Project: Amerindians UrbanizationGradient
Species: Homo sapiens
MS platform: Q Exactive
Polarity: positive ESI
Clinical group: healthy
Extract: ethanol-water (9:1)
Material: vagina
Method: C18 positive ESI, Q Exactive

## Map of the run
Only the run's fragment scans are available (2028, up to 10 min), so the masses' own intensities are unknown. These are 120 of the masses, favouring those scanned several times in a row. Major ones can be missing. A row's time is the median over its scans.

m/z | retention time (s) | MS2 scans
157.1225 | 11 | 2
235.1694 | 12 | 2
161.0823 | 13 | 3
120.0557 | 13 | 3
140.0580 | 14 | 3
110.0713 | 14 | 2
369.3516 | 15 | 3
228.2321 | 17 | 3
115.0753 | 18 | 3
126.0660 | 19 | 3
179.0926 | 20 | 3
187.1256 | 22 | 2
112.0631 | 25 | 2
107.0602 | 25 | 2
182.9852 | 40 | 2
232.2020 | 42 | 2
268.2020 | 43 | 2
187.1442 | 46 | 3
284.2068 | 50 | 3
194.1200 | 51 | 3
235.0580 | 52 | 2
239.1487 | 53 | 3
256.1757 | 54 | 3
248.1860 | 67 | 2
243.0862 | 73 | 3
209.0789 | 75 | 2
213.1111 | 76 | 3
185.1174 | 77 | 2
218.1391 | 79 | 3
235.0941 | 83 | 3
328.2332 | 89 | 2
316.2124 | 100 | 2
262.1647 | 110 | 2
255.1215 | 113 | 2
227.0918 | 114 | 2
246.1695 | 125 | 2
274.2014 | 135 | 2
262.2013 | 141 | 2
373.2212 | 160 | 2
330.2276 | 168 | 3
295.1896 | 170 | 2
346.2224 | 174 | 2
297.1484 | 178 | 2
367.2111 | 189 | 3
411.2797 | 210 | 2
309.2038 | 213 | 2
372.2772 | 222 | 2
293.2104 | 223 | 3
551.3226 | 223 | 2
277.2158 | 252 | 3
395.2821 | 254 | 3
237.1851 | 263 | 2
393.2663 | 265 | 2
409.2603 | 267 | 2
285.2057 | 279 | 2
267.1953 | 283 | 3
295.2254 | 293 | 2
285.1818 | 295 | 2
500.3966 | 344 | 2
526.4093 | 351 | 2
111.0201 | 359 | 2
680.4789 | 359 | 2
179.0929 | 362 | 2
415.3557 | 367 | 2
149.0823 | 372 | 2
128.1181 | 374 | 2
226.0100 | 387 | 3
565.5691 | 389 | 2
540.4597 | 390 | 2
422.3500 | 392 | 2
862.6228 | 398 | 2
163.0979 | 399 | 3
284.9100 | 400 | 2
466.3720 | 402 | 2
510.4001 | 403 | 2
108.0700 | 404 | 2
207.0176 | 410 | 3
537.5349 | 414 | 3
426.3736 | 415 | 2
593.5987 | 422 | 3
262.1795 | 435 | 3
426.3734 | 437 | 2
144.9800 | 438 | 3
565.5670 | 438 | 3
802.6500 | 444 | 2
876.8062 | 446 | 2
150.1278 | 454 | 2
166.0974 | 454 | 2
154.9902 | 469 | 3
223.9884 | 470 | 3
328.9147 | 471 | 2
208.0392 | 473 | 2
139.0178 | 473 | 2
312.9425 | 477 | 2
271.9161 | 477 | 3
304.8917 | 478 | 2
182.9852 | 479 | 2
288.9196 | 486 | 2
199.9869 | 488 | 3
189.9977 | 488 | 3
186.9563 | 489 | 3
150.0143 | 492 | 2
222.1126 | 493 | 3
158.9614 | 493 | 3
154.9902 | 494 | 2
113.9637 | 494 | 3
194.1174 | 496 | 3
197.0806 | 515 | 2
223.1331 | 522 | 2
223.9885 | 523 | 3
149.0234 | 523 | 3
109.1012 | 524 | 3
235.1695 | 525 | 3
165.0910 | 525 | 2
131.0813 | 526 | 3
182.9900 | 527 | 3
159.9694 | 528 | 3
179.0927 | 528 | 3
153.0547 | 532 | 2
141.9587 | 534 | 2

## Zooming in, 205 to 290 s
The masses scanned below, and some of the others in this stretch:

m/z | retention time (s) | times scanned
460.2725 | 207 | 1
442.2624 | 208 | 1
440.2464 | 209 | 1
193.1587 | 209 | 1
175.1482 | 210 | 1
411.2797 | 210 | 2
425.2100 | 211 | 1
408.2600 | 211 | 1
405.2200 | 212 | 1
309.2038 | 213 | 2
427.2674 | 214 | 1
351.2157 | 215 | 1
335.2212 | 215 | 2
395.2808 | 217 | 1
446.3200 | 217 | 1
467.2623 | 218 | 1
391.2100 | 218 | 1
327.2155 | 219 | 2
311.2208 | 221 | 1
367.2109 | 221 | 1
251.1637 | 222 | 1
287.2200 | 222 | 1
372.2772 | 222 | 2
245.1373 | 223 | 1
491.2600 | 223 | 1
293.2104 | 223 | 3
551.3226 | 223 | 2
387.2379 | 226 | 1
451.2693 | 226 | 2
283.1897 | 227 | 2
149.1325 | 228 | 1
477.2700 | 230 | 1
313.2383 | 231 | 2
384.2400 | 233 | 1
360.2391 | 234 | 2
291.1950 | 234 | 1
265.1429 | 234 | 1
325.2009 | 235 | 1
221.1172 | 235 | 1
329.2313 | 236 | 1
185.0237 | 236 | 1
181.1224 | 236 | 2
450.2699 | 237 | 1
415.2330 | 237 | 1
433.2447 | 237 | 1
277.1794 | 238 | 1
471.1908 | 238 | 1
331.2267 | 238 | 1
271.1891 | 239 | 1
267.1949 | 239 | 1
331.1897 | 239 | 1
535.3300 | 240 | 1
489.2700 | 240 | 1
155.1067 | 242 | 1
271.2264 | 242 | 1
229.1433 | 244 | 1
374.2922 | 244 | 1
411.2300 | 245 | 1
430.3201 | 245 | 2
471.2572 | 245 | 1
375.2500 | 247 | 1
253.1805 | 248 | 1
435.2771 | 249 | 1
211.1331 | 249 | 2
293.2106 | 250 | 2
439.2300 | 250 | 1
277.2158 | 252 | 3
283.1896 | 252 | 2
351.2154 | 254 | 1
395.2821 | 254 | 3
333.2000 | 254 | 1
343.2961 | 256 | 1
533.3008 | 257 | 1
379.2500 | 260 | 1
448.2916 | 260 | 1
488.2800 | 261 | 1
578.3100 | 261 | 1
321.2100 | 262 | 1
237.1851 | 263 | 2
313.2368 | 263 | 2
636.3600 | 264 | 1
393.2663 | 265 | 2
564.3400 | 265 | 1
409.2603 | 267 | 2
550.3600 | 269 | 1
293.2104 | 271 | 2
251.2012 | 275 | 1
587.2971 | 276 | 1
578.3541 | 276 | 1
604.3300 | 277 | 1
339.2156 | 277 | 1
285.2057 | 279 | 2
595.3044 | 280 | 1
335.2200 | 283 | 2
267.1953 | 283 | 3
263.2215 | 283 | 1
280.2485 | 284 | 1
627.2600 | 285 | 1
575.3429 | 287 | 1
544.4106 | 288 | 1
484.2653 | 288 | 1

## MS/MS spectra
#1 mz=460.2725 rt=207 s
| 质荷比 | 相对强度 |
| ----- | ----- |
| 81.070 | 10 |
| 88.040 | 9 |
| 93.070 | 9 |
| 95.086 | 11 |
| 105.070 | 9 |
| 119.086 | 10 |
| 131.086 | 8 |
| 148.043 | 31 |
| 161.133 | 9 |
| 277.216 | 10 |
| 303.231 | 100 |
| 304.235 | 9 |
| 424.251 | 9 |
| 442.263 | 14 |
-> Best ion formula, uncertain: C23H42NO6S+.
Annotated peaks:
81.070: C6H9+
88.040: C3H6NO2+
93.070: C7H9+
95.086: C7H11+
105.070: C8H9+
119.086: C9H11+
131.086: C10H11+
148.043: C5H10NO2S+
161.133: C12H17+
277.216: C18H29O2+ loss of C5H13NO4S
303.231: C20H31O2+
424.251: C23H38NO4S+ loss of 2 H2O
442.263: C23H40NO5S+ loss of H2O

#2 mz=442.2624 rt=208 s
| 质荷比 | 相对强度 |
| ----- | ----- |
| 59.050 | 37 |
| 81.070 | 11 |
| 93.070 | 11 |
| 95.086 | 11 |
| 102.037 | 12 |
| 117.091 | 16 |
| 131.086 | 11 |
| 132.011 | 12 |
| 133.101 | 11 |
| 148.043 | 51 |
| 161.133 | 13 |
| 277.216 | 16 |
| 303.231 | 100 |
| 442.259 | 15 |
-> Ion C23H40NO5S+, likely [M+H]+ of C23H39NO5S; structure open.
Annotated peaks:
59.050: C3H7O+
81.070: C6H9+
93.070: C7H9+
95.086: C7H11+
102.037: C4H8NS+
117.091: C6H13O2+
131.086: C10H11+
132.011: C4H6NO2S+
148.043: C5H10NO2S+
161.133: C12H17+
277.216: C18H29O2+ loss of C5H11NO3S
303.231: C20H31O2+ loss of C3H9NO3S
442.259: C23H40NO5S+ (precursor)
Chance of each structure for C23H39NO5S [M+H]+:
Leukotriene E3, CCCCCCCCC=CC=CC=CC(SCC(N)C(=O)O)C(O)CCCC(=O)O (10%)
something else (90%)

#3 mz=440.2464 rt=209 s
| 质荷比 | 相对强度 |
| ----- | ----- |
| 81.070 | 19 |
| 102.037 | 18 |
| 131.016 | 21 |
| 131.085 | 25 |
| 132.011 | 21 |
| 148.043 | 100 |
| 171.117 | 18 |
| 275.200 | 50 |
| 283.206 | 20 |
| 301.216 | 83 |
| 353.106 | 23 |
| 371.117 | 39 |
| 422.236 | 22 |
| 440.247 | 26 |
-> The ion is C23H38NO5S+.
Annotated peaks:
81.070: C6H9+
102.037: C4H8NS+
131.016: C5H7O2S+
131.085: C10H11+
132.011: C4H6NO2S+
148.043: C5H10NO2S+
171.117: C13H15+
275.200: C18H27O2+ loss of C5H11NO3S
283.206: C20H27O+
301.216: C20H29O2+ loss of C3H9NO3S
422.236: C23H36NO4S+ loss of H2O
440.247: C23H38NO5S+ (precursor)

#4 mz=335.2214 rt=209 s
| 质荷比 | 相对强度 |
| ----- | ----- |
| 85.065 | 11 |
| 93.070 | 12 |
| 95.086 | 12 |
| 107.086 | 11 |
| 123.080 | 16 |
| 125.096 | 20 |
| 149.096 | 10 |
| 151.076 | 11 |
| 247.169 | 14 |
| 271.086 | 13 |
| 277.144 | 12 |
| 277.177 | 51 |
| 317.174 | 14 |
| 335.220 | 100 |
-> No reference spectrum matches. No confident formula. By mass alone: 107.086 C8H11+, 95.086 C7H11+, 93.070 C7H9+, 85.065 C5H9O+.

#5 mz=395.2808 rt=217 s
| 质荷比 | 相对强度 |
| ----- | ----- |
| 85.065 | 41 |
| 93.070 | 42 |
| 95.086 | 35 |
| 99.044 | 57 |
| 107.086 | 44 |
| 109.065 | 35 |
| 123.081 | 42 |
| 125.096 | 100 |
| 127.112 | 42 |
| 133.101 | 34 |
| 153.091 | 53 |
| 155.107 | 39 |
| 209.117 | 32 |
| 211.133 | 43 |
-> Best ion formula, uncertain: C23H39O5+.
Annotated peaks:
85.065: C5H9O+
93.070: C7H9+
95.086: C7H11+
99.044: C5H7O2+
107.086: C8H11+
109.065: C7H9O+
127.112: C8H15O+
153.091: C9H13O2+
155.107: C9H15O2+
209.117: C12H17O3+ loss of C11H22O2
211.133: C12H19O3+ loss of C11H20O2

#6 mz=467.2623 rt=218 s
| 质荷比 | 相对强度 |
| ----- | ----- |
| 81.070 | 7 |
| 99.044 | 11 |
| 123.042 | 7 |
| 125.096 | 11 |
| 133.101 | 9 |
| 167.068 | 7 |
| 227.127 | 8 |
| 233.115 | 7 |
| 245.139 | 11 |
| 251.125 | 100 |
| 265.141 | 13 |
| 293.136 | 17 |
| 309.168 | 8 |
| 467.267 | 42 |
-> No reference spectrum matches. No confident formula. By mass alone: 99.044 C5H7O2+, 81.070 C6H9+.

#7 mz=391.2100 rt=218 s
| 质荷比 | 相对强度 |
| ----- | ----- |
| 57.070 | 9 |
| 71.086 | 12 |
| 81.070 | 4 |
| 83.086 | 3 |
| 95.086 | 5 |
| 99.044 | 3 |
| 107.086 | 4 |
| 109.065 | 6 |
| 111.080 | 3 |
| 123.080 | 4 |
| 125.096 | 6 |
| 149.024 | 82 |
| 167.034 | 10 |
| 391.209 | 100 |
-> Best ion formula, uncertain: C20H32NaO6+.
Annotated peaks:
57.070: C4H9+
71.086: C5H11+
81.070: C6H9+
83.086: C6H11+
95.086: C7H11+
99.044: C5H7O2+
107.086: C8H11+
109.065: C7H9O+
111.080: C7H11O+
149.024: C8H5O3+
167.034: C8H7O4+
391.209: C20H32NaO6+ (precursor)

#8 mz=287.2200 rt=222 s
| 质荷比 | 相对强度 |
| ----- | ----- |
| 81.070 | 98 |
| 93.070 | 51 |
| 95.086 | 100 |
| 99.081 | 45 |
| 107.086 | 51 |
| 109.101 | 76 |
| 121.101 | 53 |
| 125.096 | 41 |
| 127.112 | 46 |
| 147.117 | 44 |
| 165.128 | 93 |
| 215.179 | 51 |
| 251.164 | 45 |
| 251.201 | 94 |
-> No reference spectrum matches. No confident formula. By mass alone: 127.112 C8H15O+, 109.101 C8H13+, 99.081 C6H11O+, 95.086 C7H11+, 81.070 C6H9+.

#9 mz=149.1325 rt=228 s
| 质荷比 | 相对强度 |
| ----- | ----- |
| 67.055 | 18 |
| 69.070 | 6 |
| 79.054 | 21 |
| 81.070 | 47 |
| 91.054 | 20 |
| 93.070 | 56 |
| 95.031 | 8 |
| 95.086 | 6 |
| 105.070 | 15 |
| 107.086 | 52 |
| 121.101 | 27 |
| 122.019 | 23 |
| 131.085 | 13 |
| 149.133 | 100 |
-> The ion is C11H17+.
Annotated peaks:
67.055: C5H7+ loss of C6H10
69.070: C5H9+ loss of C6H8
79.054: C6H7+ loss of C5H10
81.070: C6H9+ loss of C5H8
91.054: C7H7+ loss of C4H10
93.070: C7H9+ loss of C4H8
95.086: C7H11+ loss of C4H6
105.070: C8H9+ loss of C3H8
107.086: C8H11+ loss of C3H6
149.133: C11H17+ (precursor)

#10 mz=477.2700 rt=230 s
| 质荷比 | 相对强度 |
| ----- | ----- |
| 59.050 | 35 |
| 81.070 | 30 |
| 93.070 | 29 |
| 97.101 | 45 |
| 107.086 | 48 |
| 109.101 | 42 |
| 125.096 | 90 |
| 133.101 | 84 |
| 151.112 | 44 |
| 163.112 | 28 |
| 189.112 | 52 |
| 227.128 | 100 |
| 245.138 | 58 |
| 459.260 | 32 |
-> Best ion formula, uncertain: C23H41O10+. This ion alone may not settle the call.
Annotated peaks:
59.050: C3H7O+
81.070: C6H9+
93.070: C7H9+
97.101: C7H13+
107.086: C8H11+
109.101: C8H13+
151.112: C10H15O+
163.112: C11H15O+
189.112: C9H17O4+
227.128: C12H19O4+
245.138: C12H21O5+
459.260: C23H39O9+ loss of H2O

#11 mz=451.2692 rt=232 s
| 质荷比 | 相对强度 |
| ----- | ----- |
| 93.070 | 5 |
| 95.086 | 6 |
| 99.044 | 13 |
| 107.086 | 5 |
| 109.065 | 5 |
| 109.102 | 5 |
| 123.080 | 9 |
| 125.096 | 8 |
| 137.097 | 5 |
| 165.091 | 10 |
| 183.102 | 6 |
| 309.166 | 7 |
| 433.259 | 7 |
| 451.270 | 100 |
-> Formula only (level 4): C25H38O7, [M+H]+.
Annotated peaks:
93.070: C7H9+
95.086: C7H11+
99.044: C5H7O2+
107.086: C8H11+
109.065: C7H9O+
109.102: C8H13+
137.097: C9H13O+
165.091: C10H13O2+
183.102: C10H15O3+
433.259: C25H37O6+ loss of H2O
451.270: C25H39O7+ (precursor)

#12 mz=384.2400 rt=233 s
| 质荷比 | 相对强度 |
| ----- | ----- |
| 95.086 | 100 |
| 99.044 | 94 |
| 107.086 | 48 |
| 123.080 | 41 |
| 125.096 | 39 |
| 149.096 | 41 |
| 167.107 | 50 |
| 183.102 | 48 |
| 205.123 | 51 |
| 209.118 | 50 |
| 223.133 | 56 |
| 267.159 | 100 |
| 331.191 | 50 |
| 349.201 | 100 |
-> Ion C20H34NO6+, likely [M+NH4]+ of C20H30O6; structure open.
Annotated peaks:
95.086: C7H11+
99.044: C5H7O2+
107.086: C8H11+
149.096: C10H13O+
167.107: C10H15O2+
183.102: C10H15O3+
205.123: C13H17O2+ loss of C7H17NO4
209.118: C12H17O3+ loss of C8H17NO3
223.133: C13H19O3+ loss of C7H15NO3
267.159: C15H23O4+ loss of C5H11NO2
331.191: C20H27O4+ loss of 2 H2O + NH3
349.201: C20H29O5+ loss of H2O + NH3

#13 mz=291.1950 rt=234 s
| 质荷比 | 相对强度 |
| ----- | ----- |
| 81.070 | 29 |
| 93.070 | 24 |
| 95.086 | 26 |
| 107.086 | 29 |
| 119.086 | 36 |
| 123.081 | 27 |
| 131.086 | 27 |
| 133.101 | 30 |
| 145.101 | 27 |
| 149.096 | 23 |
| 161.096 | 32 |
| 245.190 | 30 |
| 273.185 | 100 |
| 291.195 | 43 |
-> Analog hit: FA 18:2;O3 | [M+H-2H2O]+ | delta -2.0157 | -H2. Ion formula C18H27O3+. The link is tentative.
Annotated peaks:
81.070: C6H9+
93.070: C7H9+ loss of C11H18O3
95.086: C7H11+ loss of C11H16O3
107.086: C8H11+ loss of C10H16O3
119.086: C9H11+ loss of C9H16O3
131.086: C10H11+ loss of C8H16O3
145.101: C11H13+ loss of C7H14O3
149.096: C10H13O+ loss of C8H14O2
161.096: C11H13O+ loss of C7H14O2
245.190: C17H25O+ loss of CH2O2
273.185: C18H25O2+ loss of H2O
291.195: C18H27O3+ (precursor)

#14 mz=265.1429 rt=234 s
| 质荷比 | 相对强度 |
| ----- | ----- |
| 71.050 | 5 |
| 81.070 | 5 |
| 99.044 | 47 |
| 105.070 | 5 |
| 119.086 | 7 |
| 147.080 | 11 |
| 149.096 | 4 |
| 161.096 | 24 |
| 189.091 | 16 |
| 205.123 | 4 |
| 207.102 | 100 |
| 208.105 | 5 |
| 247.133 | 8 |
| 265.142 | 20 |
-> The ion is C15H21O4+.
Annotated peaks:
71.050: C4H7O+ loss of C11H14O3
81.070: C6H9+ loss of C9H12O4
99.044: C5H7O2+ loss of C10H14O2
105.070: C8H9+ loss of C7H12O4
119.086: C9H11+ loss of C6H10O4
147.080: C10H11O+ loss of C5H10O3
149.096: C10H13O+ loss of C5H8O3
161.096: C11H13O+ loss of C4H8O3
189.091: C12H13O2+ loss of C3H8O2
205.123: C13H17O2+ loss of C2H4O2
207.102: C12H15O3+ loss of C3H6O
247.133: C15H19O3+ loss of H2O
265.142: C15H21O4+ (precursor)

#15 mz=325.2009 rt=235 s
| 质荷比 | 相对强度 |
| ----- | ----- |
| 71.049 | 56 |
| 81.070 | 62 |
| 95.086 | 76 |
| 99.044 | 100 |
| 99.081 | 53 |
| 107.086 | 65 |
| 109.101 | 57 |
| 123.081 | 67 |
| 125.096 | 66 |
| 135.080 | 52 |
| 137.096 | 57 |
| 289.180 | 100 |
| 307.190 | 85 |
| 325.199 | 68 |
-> The ion is C18H29O5+.
Annotated peaks:
71.049: C4H7O+
81.070: C6H9+
95.086: C7H11+
99.044: C5H7O2+
99.081: C6H11O+
107.086: C8H11+
109.101: C8H13+
135.080: C9H11O+ loss of C9H18O4
137.096: C9H13O+ loss of C9H16O4
289.180: C18H25O3+ loss of 2 H2O
307.190: C18H27O4+ loss of H2O
325.199: C18H29O5+ (precursor)

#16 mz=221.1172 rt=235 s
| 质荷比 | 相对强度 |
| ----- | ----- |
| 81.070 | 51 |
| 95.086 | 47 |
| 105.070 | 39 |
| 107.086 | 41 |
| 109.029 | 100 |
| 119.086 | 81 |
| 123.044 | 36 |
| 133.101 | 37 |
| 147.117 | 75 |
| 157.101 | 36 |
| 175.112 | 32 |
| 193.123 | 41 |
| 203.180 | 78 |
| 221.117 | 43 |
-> The ion is C13H17O3+.
Annotated peaks:
81.070: C6H9+ loss of C7H8O3
95.086: C7H11+ loss of C6H6O3
105.070: C8H9+ loss of C5H8O3
107.086: C8H11+ loss of C5H6O3
109.029: C6H5O2+ loss of C7H12O
119.086: C9H11+ loss of C4H6O3
123.044: C7H7O2+ loss of C6H10O
147.117: C11H15+ loss of C2H2O3
157.101: C12H13+ loss of CH2O2 + H2O
175.112: C12H15O+ loss of CH2O2
193.123: C12H17O2+ loss of CO
221.117: C13H17O3+ (precursor)
Chance of each structure for C13H18O4 [M+H-H2O]+:
8-(5-formylfuran-2-yl)octanoic acid, O=Cc1ccc(CCCCCCCC(=O)O)o1 (37%)
something else (63%)

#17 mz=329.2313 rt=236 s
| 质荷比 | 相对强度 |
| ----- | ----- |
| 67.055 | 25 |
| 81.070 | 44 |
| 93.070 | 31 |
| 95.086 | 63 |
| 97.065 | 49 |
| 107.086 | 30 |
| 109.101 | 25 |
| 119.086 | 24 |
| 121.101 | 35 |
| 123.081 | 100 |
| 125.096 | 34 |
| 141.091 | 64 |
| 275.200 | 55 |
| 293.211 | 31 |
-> The ion is C18H33O5+.
Annotated peaks:
67.055: C5H7+
81.070: C6H9+
93.070: C7H9+
95.086: C7H11+
97.065: C6H9O+
107.086: C8H11+
109.101: C8H13+
119.086: C9H11+
141.091: C8H13O2+ loss of C10H20O3
275.200: C18H27O2+ loss of 3 H2O
293.211: C18H29O3+ loss of 2 H2O

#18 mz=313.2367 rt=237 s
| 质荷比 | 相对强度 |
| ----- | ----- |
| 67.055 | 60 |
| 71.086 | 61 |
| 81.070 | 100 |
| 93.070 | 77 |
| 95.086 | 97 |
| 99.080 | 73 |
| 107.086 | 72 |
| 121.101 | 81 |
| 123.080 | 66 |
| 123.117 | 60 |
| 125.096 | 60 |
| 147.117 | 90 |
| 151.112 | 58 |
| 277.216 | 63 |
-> The ion is C18H33O4+.
Annotated peaks:
67.055: C5H7+
71.086: C5H11+
81.070: C6H9+
93.070: C7H9+
95.086: C7H11+
99.080: C6H11O+
107.086: C8H11+
123.117: C9H15+ loss of C9H18O4
147.117: C11H15+
151.112: C10H15O+ loss of C8H18O3
277.216: C18H29O2+ loss of 2 H2O

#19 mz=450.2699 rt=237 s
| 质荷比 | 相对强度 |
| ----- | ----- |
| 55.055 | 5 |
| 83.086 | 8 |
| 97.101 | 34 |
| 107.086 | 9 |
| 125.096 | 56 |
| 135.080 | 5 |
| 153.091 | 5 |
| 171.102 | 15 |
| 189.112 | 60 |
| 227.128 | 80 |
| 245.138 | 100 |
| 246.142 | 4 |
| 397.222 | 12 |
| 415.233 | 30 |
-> Best ion formula, uncertain: C21H40NO9+.
Annotated peaks:
55.055: C4H7+
83.086: C6H11+
97.101: C7H13+
107.086: C8H11+
135.080: C9H11O+
153.091: C9H13O2+
171.102: C9H15O3+
189.112: C9H17O4+
227.128: C12H19O4+
245.138: C12H21O5+
397.222: C21H33O7+ loss of 2 H2O + NH3
415.233: C21H35O8+ loss of H2O + NH3

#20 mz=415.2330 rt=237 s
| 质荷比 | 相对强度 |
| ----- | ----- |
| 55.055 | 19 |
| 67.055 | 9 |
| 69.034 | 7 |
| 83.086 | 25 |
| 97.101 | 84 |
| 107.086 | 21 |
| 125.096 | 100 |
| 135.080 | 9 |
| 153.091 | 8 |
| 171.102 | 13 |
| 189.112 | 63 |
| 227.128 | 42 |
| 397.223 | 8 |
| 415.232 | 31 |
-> The ion is C21H35O8+.
Annotated peaks:
55.055: C4H7+
67.055: C5H7+
69.034: C4H5O+
83.086: C6H11+
97.101: C7H13+
107.086: C8H11+
135.080: C9H11O+
153.091: C9H13O2+
171.102: C9H15O3+
189.112: C9H17O4+
227.128: C12H19O4+ loss of C9H16O4
397.223: C21H33O7+ loss of H2O
415.232: C21H35O8+ (precursor)

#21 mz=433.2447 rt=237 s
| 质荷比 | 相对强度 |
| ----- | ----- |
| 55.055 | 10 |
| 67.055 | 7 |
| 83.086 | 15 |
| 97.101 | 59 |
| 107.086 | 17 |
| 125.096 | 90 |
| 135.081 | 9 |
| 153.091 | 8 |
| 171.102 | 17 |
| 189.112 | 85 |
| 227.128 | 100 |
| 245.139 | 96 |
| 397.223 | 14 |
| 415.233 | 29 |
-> Best ion formula, uncertain: C21H37O9+.
Annotated peaks:
55.055: C4H7+
67.055: C5H7+
83.086: C6H11+
97.101: C7H13+
107.086: C8H11+
135.081: C9H11O+
153.091: C9H13O2+
171.102: C9H15O3+
189.112: C9H17O4+
227.128: C12H19O4+
245.139: C12H21O5+ loss of C9H16O4
397.223: C21H33O7+ loss of 2 H2O
415.233: C21H35O8+ loss of H2O

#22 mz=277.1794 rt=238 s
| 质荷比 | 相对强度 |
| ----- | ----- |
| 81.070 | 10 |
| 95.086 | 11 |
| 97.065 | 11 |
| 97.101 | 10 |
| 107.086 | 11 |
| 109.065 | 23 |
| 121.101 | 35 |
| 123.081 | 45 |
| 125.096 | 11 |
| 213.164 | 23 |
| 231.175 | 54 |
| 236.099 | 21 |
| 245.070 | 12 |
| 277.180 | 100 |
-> The ion is C17H25O3+.
Annotated peaks:
81.070: C6H9+ loss of C11H16O3
95.086: C7H11+ loss of C10H14O3
97.065: C6H9O+ loss of C11H16O2
97.101: C7H13+ loss of C10H12O3
107.086: C8H11+ loss of C9H14O3
109.065: C7H9O+ loss of C10H16O2
213.164: C16H21+ loss of CH2O2 + H2O
231.175: C16H23O+ loss of CH2O2
277.180: C17H25O3+ (precursor)

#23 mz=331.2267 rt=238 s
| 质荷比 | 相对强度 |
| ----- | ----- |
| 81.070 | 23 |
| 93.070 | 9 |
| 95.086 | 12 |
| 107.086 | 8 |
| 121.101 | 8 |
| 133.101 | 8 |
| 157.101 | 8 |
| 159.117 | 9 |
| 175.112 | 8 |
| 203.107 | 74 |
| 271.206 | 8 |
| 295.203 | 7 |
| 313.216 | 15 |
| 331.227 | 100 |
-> The ion is C21H31O3+.
Annotated peaks:
81.070: C6H9+
93.070: C7H9+
95.086: C7H11+
107.086: C8H11+
157.101: C12H13+ loss of C9H18O3
159.117: C12H15+ loss of C9H16O3
175.112: C12H15O+ loss of C9H16O2
203.107: C13H15O2+ loss of C8H16O
271.206: C19H27O+ loss of C2H4O2
313.216: C21H29O2+ loss of H2O
331.227: C21H31O3+ (precursor)

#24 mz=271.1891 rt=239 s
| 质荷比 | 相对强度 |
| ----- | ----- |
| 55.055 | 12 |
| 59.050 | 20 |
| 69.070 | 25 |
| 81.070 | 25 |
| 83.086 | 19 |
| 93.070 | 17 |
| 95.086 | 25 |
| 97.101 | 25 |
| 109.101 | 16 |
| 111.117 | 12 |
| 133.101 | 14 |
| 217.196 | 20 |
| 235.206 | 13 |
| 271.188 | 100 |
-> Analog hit: Nephrosteranic acid | CCCCCCCCCCCC1OC(=O)C(C)C1C(=O)O | [M+H]+ | delta -28.0313 | -C2H4. Likely C15H26O4, observed as [M+H]+. Probably C2H4 fewer (chain two carbons shorter); the site is not known. The formula is firmer than the structure.
Annotated peaks:
55.055: C4H7+
69.070: C5H9+
81.070: C6H9+ loss of C9H18O4
83.086: C6H11+ loss of C9H16O4
93.070: C7H9+ loss of C8H18O4
95.086: C7H11+ loss of C8H16O4
97.101: C7H13+ loss of C8H14O4
109.101: C8H13+ loss of C7H14O4
271.188: C15H27O4+ (precursor)

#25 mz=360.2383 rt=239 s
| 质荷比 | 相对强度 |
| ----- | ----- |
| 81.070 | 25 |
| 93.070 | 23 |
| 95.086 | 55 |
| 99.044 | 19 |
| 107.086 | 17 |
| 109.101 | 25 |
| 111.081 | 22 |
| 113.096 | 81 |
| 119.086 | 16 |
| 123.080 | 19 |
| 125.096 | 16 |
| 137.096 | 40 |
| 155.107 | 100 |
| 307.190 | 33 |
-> Ion C18H34NO6+, likely [M+NH4]+ of C18H30O6; structure open.
Annotated peaks:
81.070: C6H9+
93.070: C7H9+
95.086: C7H11+
99.044: C5H7O2+
107.086: C8H11+
109.101: C8H13+
111.081: C7H11O+
113.096: C7H13O+
119.086: C9H11+
137.096: C9H13O+
155.107: C9H15O2+
307.190: C18H27O4+ loss of 2 H2O + NH3

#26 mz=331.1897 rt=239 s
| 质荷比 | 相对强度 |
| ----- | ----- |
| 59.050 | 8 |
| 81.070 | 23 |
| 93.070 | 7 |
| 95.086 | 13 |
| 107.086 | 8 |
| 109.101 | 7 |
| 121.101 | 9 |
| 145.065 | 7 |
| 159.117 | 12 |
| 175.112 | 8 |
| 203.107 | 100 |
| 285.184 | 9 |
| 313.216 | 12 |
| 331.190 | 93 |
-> The ion is C20H27O4+.
Annotated peaks:
59.050: C3H7O+
81.070: C6H9+
93.070: C7H9+
95.086: C7H11+
107.086: C8H11+
109.101: C8H13+
145.065: C10H9O+ loss of C10H18O3
159.117: C12H15+ loss of C8H12O4
175.112: C12H15O+ loss of C8H12O3
203.107: C13H15O2+ loss of C7H12O2
285.184: C19H25O2+ loss of CH2O2
331.190: C20H27O4+ (precursor)

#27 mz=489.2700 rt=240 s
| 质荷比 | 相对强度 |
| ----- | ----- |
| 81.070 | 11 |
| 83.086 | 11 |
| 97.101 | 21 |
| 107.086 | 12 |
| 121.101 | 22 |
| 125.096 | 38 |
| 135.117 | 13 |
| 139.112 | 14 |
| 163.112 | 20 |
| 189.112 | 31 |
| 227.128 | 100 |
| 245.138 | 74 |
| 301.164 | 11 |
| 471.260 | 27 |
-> The ion is C24H41O10+.
Annotated peaks:
81.070: C6H9+
83.086: C6H11+
97.101: C7H13+
107.086: C8H11+
135.117: C10H15+
139.112: C9H15O+
163.112: C11H15O+
189.112: C9H17O4+
227.128: C12H19O4+
245.138: C12H21O5+
301.164: C15H25O6+ loss of C9H16O4
471.260: C24H39O9+ loss of H2O

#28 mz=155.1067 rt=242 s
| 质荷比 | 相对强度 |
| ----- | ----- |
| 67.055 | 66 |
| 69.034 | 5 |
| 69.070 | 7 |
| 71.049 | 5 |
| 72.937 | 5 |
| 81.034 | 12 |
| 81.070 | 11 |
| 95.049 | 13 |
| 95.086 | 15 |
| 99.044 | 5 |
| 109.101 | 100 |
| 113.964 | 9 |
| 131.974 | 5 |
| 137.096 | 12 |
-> The ion is C9H15O2+.
Annotated peaks:
67.055: C5H7+ loss of C4H8O2
69.034: C4H5O+ loss of C5H10O
69.070: C5H9+ loss of C4H6O2
71.049: C4H7O+ loss of C5H8O
81.034: C5H5O+ loss of C4H10O
81.070: C6H9+ loss of C3H6O2
95.049: C6H7O+ loss of C3H8O
95.086: C7H11+ loss of C2H4O2
99.044: C5H7O2+ loss of C4H8
109.101: C8H13+ loss of CH2O2
137.096: C9H13O+ loss of H2O

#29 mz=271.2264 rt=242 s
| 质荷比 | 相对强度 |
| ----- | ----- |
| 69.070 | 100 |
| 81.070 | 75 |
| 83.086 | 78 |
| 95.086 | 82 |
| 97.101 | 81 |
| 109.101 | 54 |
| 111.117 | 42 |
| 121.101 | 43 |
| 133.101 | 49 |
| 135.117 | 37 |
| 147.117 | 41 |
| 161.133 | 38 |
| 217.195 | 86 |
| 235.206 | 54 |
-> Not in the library, but it fragments like 16-hydroxypalmitic acid (O=C(O)CCCCCCCCCCCCCCCO) offset by -2.0157 = -H2. Formula C16H30O3, [M+H]+. Probably two fewer hydrogens (one more ring or double bond); the site is not known. The formula is firmer than the structure.
Annotated peaks:
69.070: C5H9+
81.070: C6H9+ loss of C10H22O3
83.086: C6H11+ loss of C10H20O3
95.086: C7H11+ loss of C9H20O3
97.101: C7H13+ loss of C9H18O3
109.101: C8H13+ loss of C8H18O3
111.117: C8H15+ loss of C8H16O3
135.117: C10H15+
147.117: C11H15+
217.195: C16H25+ loss of 3 H2O
235.206: C16H27O+ loss of 2 H2O

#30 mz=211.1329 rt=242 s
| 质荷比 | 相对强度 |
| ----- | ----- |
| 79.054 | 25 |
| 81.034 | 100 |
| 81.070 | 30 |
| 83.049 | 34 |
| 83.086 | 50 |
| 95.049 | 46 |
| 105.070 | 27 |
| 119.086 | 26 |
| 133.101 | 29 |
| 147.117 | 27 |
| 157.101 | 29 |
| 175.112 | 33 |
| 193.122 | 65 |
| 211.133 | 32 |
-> The ion is C12H19O3+.
Annotated peaks:
79.054: C6H7+ loss of C6H12O3
81.034: C5H5O+ loss of C7H14O2
81.070: C6H9+ loss of C6H10O3
83.049: C5H7O+ loss of C7H12O2
83.086: C6H11+ loss of C6H8O3
95.049: C6H7O+ loss of C6H12O2
105.070: C8H9+ loss of C4H10O3
119.086: C9H11+ loss of C3H8O3
147.117: C11H15+ loss of CH2O2 + H2O
157.101: C12H13+ loss of 3 H2O
175.112: C12H15O+ loss of 2 H2O
193.122: C12H17O2+ loss of H2O
211.133: C12H19O3+ (precursor)

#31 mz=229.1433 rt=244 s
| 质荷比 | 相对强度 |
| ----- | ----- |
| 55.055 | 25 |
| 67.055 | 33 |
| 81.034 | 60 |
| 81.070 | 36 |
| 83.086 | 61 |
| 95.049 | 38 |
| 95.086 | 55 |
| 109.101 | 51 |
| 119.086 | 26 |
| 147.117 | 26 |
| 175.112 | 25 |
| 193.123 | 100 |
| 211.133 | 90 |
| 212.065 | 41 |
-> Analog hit: Brassylic acid | O=C(O)CCCCCCCCCCCC(=O)O | [M+H]+ | delta -16.0313 | -CH4. That gives C12H20O4 ([M+H]+). The scaffold is a hypothesis.
Annotated peaks:
55.055: C4H7+ loss of C8H14O4
67.055: C5H7+ loss of C7H14O4
81.034: C5H5O+ loss of C7H16O3
81.070: C6H9+ loss of C6H12O4
83.086: C6H11+ loss of C6H10O4
95.049: C6H7O+ loss of C6H14O3
95.086: C7H11+ loss of C5H10O4
109.101: C8H13+ loss of C4H8O4
119.086: C9H11+
147.117: C11H15+
175.112: C12H15O+ loss of 3 H2O
193.123: C12H17O2+ loss of 2 H2O
211.133: C12H19O3+ loss of H2O

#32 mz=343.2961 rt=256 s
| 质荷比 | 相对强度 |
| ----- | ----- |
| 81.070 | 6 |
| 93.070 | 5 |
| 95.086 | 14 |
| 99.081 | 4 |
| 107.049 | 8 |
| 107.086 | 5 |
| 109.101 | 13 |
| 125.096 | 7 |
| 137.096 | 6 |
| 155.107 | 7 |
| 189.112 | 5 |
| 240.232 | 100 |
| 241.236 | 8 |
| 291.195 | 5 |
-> The ion is C19H39N2O3+.
Annotated peaks:
81.070: C6H9+
93.070: C7H9+
95.086: C7H11+
99.081: C6H11O+
107.049: C7H7O+
107.086: C8H11+
109.101: C8H13+
137.096: C9H13O+
155.107: C9H15O2+ loss of C10H24N2O
240.232: C15H30NO+ loss of C4H9NO2

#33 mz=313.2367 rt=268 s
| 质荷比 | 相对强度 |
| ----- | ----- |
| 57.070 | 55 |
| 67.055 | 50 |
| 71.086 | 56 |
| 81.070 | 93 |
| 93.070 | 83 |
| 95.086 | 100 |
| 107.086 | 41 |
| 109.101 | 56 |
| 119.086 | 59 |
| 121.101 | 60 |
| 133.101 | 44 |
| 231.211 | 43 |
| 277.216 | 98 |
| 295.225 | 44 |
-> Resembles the [M+H]+ spectrum of Nephromopsic acid (CCCCCCCCCCCCCC1OC(=O)C(C)C1C(=O)O, m/z 327.2530); the precursor differs by -CH2. Likely C18H32O4, observed as [M+H]+. Suggests one CH2 fewer (demethylated form or lower homolog). The formula is firmer than the structure.
Annotated peaks:
57.070: C4H9+
67.055: C5H7+
71.086: C5H11+
81.070: C6H9+
93.070: C7H9+
95.086: C7H11+
107.086: C8H11+
109.101: C8H13+
119.086: C9H11+
231.211: C17H27+
277.216: C18H29O2+ loss of 2 H2O

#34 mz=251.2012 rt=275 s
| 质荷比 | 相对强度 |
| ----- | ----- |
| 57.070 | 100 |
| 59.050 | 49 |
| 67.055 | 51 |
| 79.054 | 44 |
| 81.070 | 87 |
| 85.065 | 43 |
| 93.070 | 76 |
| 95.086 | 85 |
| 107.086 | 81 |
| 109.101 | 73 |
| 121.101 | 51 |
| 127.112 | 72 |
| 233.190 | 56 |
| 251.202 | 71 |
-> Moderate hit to Sclareolide, CC1(C)CCCC2(C)C1CCC1(C)OC(=O)CC12; C16H26O2 as [M+H]+. The formula is firmer than the structure.
Annotated peaks:
57.070: C4H9+ loss of C12H18O2
59.050: C3H7O+ loss of C13H20O
67.055: C5H7+ loss of C11H20O2
79.054: C6H7+ loss of C10H20O2
81.070: C6H9+ loss of C10H18O2
85.065: C5H9O+ loss of C11H18O
93.070: C7H9+ loss of C9H18O2
95.086: C7H11+ loss of C9H16O2
107.086: C8H11+ loss of C8H16O2
109.101: C8H13+ loss of C8H14O2
233.190: C16H25O+ loss of H2O
251.202: C16H27O2+ (precursor)

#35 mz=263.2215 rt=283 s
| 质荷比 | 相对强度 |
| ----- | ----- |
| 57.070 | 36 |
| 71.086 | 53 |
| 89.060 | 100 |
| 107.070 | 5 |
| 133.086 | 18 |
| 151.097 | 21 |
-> The ion is C14H31O4+.
Annotated peaks:
57.070: C4H9+
71.086: C5H11+ loss of C9H20O4
107.070: C4H11O3+ loss of C10H20O
151.097: C6H15O4+ loss of C8H16

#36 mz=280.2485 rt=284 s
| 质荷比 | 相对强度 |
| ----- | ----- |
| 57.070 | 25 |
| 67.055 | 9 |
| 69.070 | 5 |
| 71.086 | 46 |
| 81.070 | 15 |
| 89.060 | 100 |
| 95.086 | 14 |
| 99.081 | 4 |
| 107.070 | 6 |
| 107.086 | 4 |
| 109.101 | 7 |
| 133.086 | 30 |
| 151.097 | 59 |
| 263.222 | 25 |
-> Tentatively 2-[2-(2-octoxyethoxy)ethoxy]ethanol, CCCCCCCCOCCOCCOCCO (C14H30O4, [M+NH4]+).
Annotated peaks:
57.070: C4H9+
67.055: C5H7+
69.070: C5H9+
71.086: C5H11+
81.070: C6H9+
95.086: C7H11+
99.081: C6H11O+
107.070: C4H11O3+ loss of C10H23NO
107.086: C8H11+
109.101: C8H13+
151.097: C6H15O4+ loss of C8H19N
263.222: C14H31O4+ loss of NH3
Chance of each structure for C14H30O4 [M+NH4]+:
2-[2-(2-octoxyethoxy)ethoxy]ethanol, CCCCCCCCOCCOCCOCCO (58%)
2-[2-[2-(2-ethylhexoxy)ethoxy]ethoxy]ethanol, CCCCC(CC)COCCOCCOCCO (4%)
something else (38%)

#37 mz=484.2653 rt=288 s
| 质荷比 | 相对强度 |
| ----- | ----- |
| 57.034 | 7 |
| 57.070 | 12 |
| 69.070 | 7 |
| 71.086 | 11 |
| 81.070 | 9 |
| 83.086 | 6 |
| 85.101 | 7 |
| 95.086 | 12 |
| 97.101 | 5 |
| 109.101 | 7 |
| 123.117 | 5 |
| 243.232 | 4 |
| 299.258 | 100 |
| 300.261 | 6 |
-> The ion is C21H43NO9P+. Likely class: Glycerophospholipids.
Annotated peaks:
57.034: C3H5O+
57.070: C4H9+
69.070: C5H9+
71.086: C5H11+
81.070: C6H9+
83.086: C6H11+
85.101: C6H13+
95.086: C7H11+
97.101: C7H13+
109.101: C8H13+
123.117: C9H15+
243.232: C15H31O2+
299.258: C18H35O3+ loss of C3H8NO6P

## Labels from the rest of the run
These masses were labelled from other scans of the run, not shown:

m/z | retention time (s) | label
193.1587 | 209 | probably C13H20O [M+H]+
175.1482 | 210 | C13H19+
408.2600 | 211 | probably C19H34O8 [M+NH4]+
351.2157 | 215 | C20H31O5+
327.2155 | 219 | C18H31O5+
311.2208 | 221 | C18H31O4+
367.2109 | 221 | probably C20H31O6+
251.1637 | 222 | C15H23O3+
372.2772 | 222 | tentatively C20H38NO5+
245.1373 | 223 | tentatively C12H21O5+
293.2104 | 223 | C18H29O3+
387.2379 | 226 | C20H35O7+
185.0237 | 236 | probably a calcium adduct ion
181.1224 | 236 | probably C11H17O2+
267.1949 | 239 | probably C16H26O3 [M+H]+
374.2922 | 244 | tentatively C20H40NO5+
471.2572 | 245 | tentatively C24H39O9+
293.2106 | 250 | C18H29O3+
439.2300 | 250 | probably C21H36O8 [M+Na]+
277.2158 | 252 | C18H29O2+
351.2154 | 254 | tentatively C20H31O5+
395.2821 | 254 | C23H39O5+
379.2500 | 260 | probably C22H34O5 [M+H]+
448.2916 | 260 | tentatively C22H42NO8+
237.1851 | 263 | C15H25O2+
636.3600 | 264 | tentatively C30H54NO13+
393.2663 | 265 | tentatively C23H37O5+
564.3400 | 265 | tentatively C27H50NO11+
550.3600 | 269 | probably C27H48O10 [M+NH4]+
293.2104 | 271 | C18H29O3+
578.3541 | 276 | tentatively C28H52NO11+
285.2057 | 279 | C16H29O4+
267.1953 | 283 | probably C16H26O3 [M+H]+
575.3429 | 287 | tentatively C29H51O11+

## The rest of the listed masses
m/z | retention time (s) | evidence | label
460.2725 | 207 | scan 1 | tentatively C23H42NO6S+
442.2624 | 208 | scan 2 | probably C23H39NO5S [M+H]+
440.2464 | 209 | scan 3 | C23H38NO5S+
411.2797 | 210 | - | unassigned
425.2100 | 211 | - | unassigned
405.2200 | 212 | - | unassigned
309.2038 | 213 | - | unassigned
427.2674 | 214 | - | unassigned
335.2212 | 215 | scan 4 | unassigned
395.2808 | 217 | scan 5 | tentatively C23H39O5+
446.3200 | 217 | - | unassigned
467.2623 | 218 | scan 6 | unassigned
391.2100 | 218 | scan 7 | tentatively C20H32NaO6+
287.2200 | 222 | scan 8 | unassigned
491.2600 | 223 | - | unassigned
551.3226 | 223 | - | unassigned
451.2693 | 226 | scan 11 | probably C25H38O7 [M+H]+
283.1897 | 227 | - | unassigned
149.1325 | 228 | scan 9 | C11H17+
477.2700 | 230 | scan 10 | tentatively C23H41O10+
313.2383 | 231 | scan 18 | C18H33O4+
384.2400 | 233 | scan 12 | probably C20H30O6 [M+NH4]+
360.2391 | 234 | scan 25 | probably C18H30O6 [M+NH4]+
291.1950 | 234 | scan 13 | C18H27O3+
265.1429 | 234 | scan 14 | C15H21O4+
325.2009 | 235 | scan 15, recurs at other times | C18H29O5+ (perhaps background, or a peak's tail)
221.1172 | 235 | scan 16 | C13H17O3+
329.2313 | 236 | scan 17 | C18H33O5+
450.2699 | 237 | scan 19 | tentatively C21H40NO9+
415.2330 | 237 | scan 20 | C21H35O8+
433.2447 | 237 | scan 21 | tentatively C21H37O9+
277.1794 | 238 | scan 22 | C17H25O3+
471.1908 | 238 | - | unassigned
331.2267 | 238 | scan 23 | C21H31O3+
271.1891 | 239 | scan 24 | probably C15H26O4 [M+H]+
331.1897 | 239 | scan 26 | C20H27O4+
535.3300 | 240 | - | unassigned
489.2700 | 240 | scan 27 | C24H41O10+
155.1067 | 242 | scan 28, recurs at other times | C9H15O2+ (perhaps background, or a peak's tail)
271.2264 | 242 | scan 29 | probably C16H30O3 [M+H]+
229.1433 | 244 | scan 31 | probably C12H20O4 [M+H]+
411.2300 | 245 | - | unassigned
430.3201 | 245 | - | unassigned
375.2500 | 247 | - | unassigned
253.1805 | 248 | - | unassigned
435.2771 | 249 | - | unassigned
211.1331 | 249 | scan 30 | C12H19O3+
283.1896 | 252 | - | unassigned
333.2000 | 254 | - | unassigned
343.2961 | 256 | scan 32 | C19H39N2O3+
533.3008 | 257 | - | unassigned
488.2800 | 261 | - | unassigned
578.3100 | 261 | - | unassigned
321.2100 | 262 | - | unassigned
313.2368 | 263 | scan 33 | probably C18H32O4 [M+H]+
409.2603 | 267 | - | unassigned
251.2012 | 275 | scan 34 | tentatively Sclareolide or an isomer, C16H26O2 [M+H]+
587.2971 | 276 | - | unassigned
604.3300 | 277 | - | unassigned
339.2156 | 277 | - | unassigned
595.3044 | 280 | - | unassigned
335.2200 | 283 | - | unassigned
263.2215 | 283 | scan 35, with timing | probably [M+H]+ of the molecule that gives 280.2485 (tentatively 2-[2-(2-octoxyethoxy)ethoxy]ethanol), usually a lab contaminant
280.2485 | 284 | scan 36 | tentatively 2-[2-(2-octoxyethoxy)ethoxy]ethanol, C14H30O4 [M+NH4]+, usually a lab contaminant
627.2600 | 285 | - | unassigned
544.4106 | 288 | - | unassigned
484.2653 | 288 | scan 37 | C21H43NO9P+

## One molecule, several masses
- At 284 s, 2 masses probably come from one molecule, tentatively 2-[2-(2-octoxyethoxy)ethoxy]ethanol (C14H30O4), usually a lab contaminant: 280.2485 [M+NH4]+ and 263.2215 [M+H]+.